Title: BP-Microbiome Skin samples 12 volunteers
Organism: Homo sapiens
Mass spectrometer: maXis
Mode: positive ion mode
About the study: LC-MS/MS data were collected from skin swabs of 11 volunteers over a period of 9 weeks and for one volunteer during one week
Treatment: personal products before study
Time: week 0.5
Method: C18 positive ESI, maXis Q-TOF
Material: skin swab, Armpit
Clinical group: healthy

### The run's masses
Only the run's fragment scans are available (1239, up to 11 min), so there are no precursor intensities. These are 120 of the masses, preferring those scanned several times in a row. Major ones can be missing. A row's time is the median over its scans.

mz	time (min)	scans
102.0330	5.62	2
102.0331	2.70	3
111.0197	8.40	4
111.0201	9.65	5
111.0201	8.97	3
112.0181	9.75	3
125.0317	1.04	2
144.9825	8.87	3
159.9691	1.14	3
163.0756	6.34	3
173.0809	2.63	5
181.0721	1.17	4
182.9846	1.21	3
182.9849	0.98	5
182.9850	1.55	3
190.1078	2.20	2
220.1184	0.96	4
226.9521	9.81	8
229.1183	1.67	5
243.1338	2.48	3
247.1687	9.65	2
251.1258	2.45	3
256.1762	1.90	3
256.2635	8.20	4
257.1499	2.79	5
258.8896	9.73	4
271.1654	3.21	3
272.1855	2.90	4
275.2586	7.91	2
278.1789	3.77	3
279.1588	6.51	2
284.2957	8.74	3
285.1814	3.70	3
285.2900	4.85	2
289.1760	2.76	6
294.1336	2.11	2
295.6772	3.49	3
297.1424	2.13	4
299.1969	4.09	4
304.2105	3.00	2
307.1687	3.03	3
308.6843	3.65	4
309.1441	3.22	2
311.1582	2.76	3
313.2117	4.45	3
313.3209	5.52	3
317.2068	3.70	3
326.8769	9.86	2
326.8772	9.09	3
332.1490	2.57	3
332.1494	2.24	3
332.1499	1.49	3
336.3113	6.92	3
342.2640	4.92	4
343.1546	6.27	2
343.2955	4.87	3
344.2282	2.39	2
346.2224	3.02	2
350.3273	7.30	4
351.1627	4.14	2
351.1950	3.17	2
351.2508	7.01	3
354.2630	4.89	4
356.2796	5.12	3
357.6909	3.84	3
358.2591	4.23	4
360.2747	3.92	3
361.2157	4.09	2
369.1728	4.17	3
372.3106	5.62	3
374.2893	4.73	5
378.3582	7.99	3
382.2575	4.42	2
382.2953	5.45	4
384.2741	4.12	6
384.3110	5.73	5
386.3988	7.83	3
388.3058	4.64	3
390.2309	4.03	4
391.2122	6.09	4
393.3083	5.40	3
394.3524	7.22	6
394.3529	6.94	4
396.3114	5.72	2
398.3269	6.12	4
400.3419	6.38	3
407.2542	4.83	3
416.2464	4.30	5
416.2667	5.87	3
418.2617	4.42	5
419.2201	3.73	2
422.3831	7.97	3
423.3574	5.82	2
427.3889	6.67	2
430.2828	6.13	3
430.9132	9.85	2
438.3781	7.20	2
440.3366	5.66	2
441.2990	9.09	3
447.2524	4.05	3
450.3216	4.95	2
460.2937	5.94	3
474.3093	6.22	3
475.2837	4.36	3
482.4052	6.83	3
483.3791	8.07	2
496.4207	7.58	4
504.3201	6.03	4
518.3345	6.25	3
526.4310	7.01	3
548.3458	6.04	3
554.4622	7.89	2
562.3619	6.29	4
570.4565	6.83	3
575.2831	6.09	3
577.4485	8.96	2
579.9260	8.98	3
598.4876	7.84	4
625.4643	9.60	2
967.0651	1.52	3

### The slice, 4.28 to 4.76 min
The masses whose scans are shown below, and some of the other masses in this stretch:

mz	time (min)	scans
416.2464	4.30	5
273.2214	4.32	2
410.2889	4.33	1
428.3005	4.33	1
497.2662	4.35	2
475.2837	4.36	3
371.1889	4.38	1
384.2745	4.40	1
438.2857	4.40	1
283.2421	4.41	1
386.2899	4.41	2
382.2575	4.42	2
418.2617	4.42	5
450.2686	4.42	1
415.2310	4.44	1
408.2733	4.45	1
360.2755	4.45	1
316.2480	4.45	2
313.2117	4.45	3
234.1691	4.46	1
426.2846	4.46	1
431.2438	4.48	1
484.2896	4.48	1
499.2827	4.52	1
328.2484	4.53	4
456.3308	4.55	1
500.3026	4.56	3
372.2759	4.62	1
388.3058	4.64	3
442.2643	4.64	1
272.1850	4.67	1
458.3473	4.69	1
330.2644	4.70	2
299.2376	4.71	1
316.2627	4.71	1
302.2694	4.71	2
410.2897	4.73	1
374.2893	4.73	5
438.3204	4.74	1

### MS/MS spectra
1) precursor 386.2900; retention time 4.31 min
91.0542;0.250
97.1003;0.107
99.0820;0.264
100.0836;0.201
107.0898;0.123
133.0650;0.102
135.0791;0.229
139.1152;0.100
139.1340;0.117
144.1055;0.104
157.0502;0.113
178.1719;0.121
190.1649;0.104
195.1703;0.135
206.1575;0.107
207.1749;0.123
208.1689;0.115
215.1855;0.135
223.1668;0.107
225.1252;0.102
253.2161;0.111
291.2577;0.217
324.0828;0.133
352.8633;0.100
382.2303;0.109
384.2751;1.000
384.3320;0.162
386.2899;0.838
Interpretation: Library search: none. Tentative formulas, best first: C21H40NO5+ 0.32. By mass alone: 97.1003 C7H13+, 91.0542 C7H7+. Often a marker: 91.0542 (benzyl or tropylium); isomers are possible.

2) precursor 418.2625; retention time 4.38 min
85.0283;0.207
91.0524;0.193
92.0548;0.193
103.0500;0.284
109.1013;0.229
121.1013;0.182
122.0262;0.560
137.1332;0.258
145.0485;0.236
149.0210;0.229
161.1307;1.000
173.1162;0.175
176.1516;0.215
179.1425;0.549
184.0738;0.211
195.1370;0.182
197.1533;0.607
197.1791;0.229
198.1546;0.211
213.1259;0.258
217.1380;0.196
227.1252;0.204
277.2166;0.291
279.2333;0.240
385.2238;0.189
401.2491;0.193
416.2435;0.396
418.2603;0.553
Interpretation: Ion C21H40NO5S+, likely [M+H]+ of C21H39NO5S; structure open. A better scan would help confirm this.
Peaks:
85.0283 C4H5O2+
109.1013 C8H13+
121.1013 C9H13+
122.0262 C3H8NO2S+
137.1332 C10H17+
145.0485 C6H9O4+
173.1162 C9H17O3+
179.1425 C12H19O+
195.1370 C12H19O2+
197.1533 C12H21O2+
213.1259 C15H17O+
277.2166 C18H29O2+
279.2333 C18H31O2+
418.2603 C21H40NO5S+ (precursor)

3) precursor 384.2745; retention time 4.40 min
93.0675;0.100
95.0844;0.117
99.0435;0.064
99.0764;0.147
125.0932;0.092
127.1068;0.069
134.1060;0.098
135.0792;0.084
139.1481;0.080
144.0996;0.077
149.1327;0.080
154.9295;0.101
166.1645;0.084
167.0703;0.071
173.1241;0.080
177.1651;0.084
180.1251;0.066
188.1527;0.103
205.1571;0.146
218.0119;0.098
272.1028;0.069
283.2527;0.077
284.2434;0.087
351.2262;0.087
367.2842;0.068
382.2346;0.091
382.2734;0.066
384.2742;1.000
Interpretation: Tentative composition C21H38NO5+. A better scan would help confirm this.

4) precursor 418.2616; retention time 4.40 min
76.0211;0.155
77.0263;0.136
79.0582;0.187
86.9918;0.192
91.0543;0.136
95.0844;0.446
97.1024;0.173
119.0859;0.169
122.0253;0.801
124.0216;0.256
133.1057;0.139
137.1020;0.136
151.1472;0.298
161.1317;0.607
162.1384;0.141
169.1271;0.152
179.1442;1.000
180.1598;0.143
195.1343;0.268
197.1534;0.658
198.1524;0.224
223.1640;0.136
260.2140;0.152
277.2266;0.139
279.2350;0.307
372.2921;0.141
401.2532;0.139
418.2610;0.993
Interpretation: Ion C21H40NO5S+, likely [M+H]+ of C21H39NO5S; structure open. A better scan would help confirm this.
Peaks:
76.0211 C2H6NS+
91.0543 C7H7+
95.0844 C7H11+
97.1024 C7H13+
119.0859 C9H11+
124.0216 C6H6NS+
133.1057 C7H17S+
151.1472 C11H19+
161.1317 C12H17+
179.1442 C12H19O+
197.1534 C12H21O2+
418.2610 C21H40NO5S+ (precursor)

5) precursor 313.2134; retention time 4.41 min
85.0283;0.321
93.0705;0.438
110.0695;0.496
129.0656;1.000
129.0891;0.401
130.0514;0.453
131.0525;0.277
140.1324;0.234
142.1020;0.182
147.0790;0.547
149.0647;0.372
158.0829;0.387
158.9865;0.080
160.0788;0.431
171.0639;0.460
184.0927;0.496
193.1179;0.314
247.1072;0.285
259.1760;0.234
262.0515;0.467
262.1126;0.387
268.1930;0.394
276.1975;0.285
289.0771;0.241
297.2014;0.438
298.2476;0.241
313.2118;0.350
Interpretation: Ion formula C16H29N2O4+; adduct and structure open. A better scan would help confirm this.

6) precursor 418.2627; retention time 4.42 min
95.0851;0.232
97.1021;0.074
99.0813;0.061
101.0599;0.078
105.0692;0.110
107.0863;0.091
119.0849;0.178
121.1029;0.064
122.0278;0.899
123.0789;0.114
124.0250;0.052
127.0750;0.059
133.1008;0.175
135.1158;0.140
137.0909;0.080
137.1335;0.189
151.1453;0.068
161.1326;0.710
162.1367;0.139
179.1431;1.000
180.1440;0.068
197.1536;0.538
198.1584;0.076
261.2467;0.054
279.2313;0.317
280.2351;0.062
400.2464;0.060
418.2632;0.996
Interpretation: Ion C21H40NO5S+, likely [M+H]+ of C21H39NO5S; structure open.
Peaks:
95.0851 C7H11+
97.1021 C7H13+
99.0813 C6H11O+
101.0599 C5H9O2+
105.0692 C8H9+
107.0863 C8H11+
119.0849 C9H11+
122.0278 C3H8NO2S+
123.0789 C8H11O+
124.0250 C2H6NO5+
127.0750 C7H11O2+
133.1008 C10H13+
135.1158 C10H15+
137.1335 C10H17+
161.1326 C12H17+
179.1431 C12H19O+
197.1536 C12H21O2+
279.2313 C18H31O2+
418.2632 C21H40NO5S+ (precursor)

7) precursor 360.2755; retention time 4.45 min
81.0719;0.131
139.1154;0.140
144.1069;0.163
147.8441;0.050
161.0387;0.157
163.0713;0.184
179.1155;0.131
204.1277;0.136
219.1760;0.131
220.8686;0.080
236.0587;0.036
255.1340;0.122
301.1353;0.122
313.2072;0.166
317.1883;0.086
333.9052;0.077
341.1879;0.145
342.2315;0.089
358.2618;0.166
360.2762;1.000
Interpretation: Tentative composition C19H38NO5+. A better scan would help confirm this.

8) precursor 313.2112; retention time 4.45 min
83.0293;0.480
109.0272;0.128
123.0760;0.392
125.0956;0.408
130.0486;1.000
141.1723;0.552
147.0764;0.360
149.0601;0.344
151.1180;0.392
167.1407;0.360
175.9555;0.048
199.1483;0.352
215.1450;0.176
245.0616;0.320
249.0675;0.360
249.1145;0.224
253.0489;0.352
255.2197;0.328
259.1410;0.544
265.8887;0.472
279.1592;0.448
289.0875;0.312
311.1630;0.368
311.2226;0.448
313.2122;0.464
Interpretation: Tentative composition C16H29N2O4+. A better scan would help confirm this. Some main peaks are unassigned, so the spectrum may be mixed.

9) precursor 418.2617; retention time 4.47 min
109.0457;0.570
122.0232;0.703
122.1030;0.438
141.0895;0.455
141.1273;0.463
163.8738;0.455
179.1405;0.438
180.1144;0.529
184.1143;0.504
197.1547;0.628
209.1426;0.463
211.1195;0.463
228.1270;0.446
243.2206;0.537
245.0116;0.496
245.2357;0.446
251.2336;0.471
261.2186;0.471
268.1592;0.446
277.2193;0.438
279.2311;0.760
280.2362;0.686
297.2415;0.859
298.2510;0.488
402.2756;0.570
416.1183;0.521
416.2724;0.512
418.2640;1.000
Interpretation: Tentative composition C21H40NO5S+. A better scan would help confirm this.

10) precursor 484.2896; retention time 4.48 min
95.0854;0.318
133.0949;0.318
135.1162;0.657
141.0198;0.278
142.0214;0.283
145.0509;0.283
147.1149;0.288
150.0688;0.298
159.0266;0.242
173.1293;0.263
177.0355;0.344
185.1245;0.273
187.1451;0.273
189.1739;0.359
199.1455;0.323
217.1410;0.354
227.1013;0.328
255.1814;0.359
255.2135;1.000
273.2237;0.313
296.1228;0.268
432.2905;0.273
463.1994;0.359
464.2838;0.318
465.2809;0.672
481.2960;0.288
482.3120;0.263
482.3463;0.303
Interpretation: Tentative composition C25H42NO8+. Some main peaks are unassigned, so the spectrum may be mixed.

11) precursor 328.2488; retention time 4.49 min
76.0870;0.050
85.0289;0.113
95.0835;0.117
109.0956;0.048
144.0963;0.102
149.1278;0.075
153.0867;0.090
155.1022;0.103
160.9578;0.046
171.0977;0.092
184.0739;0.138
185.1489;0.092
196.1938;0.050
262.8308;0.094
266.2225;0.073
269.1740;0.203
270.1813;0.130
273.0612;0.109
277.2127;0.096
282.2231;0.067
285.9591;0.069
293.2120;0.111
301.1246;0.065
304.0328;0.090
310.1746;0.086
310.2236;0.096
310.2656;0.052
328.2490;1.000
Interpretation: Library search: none. Tentative formulas, best first: C18H34NO4+ 0.17. Precursor loses H2O + NH3 to 293.2120, C3H9N to 269.1740. By mass alone: 85.0289 C4H5O2+, 76.0870 C2H10N3+.

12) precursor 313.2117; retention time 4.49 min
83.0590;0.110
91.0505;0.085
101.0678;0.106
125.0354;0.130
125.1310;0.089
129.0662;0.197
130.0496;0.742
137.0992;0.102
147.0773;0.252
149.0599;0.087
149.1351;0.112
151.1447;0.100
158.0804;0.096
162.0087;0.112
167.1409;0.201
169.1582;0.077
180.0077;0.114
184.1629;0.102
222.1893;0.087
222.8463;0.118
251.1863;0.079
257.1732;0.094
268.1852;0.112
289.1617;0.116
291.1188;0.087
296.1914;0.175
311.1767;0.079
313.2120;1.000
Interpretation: Ion C16H29N2O4+, likely [M+H]+ of C16H28N2O4; structure open. Likely class: Carboxylic acids and derivatives.
Peaks:
83.0590 C4H7N2+
91.0505 C2H7N2O2+
125.0354 C5H5N2O2+
125.1310 C9H17+
129.0662 C5H9N2O2+
130.0496 C5H8NO3+
147.0773 C5H11N2O3+
149.0599 C9H9O2+
158.0804 C7H12NO3+
169.1582 C11H21O+
257.1732 C14H25O4+ (C2H4N2 lost)
313.2120 C16H29N2O4+ (precursor)

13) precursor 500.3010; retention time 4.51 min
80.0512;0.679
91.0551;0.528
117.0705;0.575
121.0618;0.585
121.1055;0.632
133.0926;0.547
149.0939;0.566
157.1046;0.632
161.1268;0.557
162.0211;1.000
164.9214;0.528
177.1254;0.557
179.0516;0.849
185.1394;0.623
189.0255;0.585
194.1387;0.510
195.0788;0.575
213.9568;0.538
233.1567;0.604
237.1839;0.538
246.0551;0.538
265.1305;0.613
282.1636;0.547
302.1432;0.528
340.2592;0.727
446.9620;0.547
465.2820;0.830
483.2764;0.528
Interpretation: Tentative composition C26H46NO6S+. A better scan would help confirm this.
Peaks:
91.0551 C7H7+
117.0705 C9H9+
157.1046 C9H17S+
162.0211 C5H8NO3S+
179.0516 C10H11OS+
194.1387 C8H20NO4+
195.0788 C14H11O+
233.1567 C12H25O2S+
237.1839 C15H25O2+
302.1432 C14H24NO4S+
483.2764 C26H43O6S+ (NH3 lost)

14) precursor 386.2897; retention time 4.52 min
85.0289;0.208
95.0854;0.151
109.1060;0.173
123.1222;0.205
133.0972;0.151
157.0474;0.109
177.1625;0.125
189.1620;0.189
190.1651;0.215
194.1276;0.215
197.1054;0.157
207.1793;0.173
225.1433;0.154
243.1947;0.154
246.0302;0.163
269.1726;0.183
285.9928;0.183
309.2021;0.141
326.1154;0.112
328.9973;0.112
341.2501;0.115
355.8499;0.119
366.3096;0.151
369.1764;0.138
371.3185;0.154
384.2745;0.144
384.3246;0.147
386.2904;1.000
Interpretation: Tentative composition C21H40NO5+. This spectrum alone may not be enough to confirm it.

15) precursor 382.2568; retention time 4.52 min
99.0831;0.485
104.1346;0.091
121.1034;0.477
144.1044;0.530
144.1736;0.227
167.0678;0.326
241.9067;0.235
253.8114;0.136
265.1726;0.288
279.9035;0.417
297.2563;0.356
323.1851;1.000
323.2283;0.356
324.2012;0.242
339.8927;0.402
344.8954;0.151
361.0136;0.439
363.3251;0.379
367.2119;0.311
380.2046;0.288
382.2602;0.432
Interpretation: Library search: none. No confident formula. Precursor loses C3H9N to 323.1851. By mass alone: 144.1736 C9H22N+.

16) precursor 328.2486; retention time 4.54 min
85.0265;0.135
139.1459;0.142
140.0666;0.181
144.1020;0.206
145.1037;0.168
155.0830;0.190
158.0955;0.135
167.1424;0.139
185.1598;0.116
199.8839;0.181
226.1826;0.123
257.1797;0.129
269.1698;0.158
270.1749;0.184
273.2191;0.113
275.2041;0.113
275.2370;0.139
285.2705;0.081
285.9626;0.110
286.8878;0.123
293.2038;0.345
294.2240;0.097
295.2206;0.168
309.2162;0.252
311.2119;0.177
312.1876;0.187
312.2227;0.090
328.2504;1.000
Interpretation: Tentative composition C18H34NO4+. A better scan would help confirm this. Some main peaks are unassigned, so the spectrum may be mixed.

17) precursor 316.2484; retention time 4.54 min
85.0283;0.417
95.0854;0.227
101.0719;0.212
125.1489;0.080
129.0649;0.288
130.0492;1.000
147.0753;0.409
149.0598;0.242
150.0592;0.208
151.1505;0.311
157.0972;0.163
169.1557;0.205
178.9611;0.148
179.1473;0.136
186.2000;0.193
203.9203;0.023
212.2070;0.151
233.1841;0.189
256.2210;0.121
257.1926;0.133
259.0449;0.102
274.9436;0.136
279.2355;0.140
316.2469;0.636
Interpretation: Tentative composition C17H34NO4+. Some main peaks are unassigned, so the spectrum may be mixed.

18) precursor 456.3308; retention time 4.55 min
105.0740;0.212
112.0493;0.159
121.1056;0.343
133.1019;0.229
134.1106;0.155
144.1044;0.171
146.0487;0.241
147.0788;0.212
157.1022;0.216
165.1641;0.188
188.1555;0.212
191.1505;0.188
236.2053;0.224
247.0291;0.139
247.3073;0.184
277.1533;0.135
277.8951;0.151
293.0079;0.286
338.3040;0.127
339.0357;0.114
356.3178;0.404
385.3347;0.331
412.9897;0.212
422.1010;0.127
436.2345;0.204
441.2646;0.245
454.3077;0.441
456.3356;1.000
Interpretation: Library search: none. No confident formula. By mass alone: 165.1641 C12H21+, 133.1019 C10H13+, 112.0493 C4H6N3O+.

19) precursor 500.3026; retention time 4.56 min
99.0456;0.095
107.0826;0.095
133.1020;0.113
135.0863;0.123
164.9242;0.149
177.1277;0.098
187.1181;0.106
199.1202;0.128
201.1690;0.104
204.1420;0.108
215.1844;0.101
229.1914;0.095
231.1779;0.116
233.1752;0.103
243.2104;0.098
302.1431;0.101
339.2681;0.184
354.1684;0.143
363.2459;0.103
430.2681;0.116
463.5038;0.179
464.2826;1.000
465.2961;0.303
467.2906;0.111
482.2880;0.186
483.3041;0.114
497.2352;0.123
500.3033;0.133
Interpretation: [M+H]+ of C26H45NO6S; a weak lead is Taurodeoxycholic acid, CC(CCC(=O)NCCS(=O)(=O)O)C1CCC2C3CCC4CC(O)CCC4(C)C3CC(O)C12C or something close to it.
Ranked candidates for C26H45NO6S [M+H]+:
Taurodeoxycholic acid, CC(CCC(=O)NCCS(=O)(=O)O)C1CCC2C3CCC4CC(O)CCC4(C)C3CC(O)C12C 0.10
Taurochenodeoxycholic acid, CC(CCC(=O)NCCS(=O)(=O)O)C1CCC2C3C(O)CC4CC(O)CCC4(C)C3CCC12C 0.04
none of these 0.86
Peaks:
133.1020 C10H13+
177.1277 C12H17O+
204.1420 C10H22NOS+
215.1844 C13H27S+
231.1779 C13H27OS+
233.1752 C12H25O4+
243.2104 C18H27+
302.1431 C14H24NO4S+
464.2826 C26H42NO4S+ (2 H2O lost)
500.3033 C26H46NO6S+ (precursor)

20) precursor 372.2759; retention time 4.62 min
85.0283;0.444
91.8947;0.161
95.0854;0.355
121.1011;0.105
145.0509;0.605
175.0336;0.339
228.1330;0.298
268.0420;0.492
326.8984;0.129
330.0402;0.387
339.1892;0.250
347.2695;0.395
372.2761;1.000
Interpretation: Tentative composition C20H38NO5+. This spectrum alone may not be enough to confirm it.

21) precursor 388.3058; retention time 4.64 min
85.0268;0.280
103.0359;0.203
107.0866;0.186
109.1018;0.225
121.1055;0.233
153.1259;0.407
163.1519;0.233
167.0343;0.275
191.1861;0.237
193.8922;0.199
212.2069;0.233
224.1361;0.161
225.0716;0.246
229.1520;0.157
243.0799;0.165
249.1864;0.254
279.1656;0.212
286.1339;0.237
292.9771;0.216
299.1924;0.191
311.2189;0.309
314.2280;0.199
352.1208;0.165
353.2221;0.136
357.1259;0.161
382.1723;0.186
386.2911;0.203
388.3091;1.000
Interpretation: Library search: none. No confident formula. By mass alone: 109.1018 C8H13+, 107.0866 C8H11+.

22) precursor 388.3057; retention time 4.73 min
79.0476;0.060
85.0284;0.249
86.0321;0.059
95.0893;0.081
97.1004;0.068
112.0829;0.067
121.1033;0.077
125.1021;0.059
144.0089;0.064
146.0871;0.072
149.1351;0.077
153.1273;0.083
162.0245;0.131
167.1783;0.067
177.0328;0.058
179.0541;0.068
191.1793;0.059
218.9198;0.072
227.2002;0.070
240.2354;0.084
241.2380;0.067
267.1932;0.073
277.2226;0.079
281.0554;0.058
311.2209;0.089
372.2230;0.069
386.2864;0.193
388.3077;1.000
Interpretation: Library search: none. No confident formula. By mass alone: 167.1783 C12H23+, 97.1004 C7H13+, 85.0284 C4H5O2+.

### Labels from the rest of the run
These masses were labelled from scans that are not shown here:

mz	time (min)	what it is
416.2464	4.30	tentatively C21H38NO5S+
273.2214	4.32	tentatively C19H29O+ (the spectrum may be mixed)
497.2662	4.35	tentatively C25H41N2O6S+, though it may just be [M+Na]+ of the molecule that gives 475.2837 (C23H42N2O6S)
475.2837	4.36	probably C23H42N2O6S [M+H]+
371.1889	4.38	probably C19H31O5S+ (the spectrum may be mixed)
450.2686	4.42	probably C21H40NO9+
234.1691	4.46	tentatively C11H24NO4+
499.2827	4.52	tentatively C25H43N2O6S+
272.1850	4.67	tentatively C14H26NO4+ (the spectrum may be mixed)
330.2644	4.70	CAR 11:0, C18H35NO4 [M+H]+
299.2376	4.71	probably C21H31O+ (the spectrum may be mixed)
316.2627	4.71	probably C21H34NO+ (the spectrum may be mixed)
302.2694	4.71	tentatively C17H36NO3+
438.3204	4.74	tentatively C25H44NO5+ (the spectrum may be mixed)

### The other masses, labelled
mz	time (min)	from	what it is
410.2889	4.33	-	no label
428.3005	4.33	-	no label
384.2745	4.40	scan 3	tentatively C21H38NO5+
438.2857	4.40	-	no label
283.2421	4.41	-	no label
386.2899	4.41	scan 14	tentatively C21H40NO5+
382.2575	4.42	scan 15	no label
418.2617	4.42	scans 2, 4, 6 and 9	probably C21H39NO5S [M+H]+
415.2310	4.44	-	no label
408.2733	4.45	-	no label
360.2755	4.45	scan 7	tentatively C19H38NO5+
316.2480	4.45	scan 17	tentatively C17H34NO4+ (the spectrum may be mixed)
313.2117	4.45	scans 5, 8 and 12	probably C16H28N2O4 [M+H]+
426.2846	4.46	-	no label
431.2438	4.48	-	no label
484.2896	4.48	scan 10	tentatively C25H42NO8+ (the spectrum may be mixed)
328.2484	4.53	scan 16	tentatively C18H34NO4+ (the spectrum may be mixed)
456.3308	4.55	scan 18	no label
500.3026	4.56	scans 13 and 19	tentatively Taurodeoxycholic acid or an isomer, C26H45NO6S [M+H]+
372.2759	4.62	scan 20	tentatively C20H38NO5+
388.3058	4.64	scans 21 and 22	no label
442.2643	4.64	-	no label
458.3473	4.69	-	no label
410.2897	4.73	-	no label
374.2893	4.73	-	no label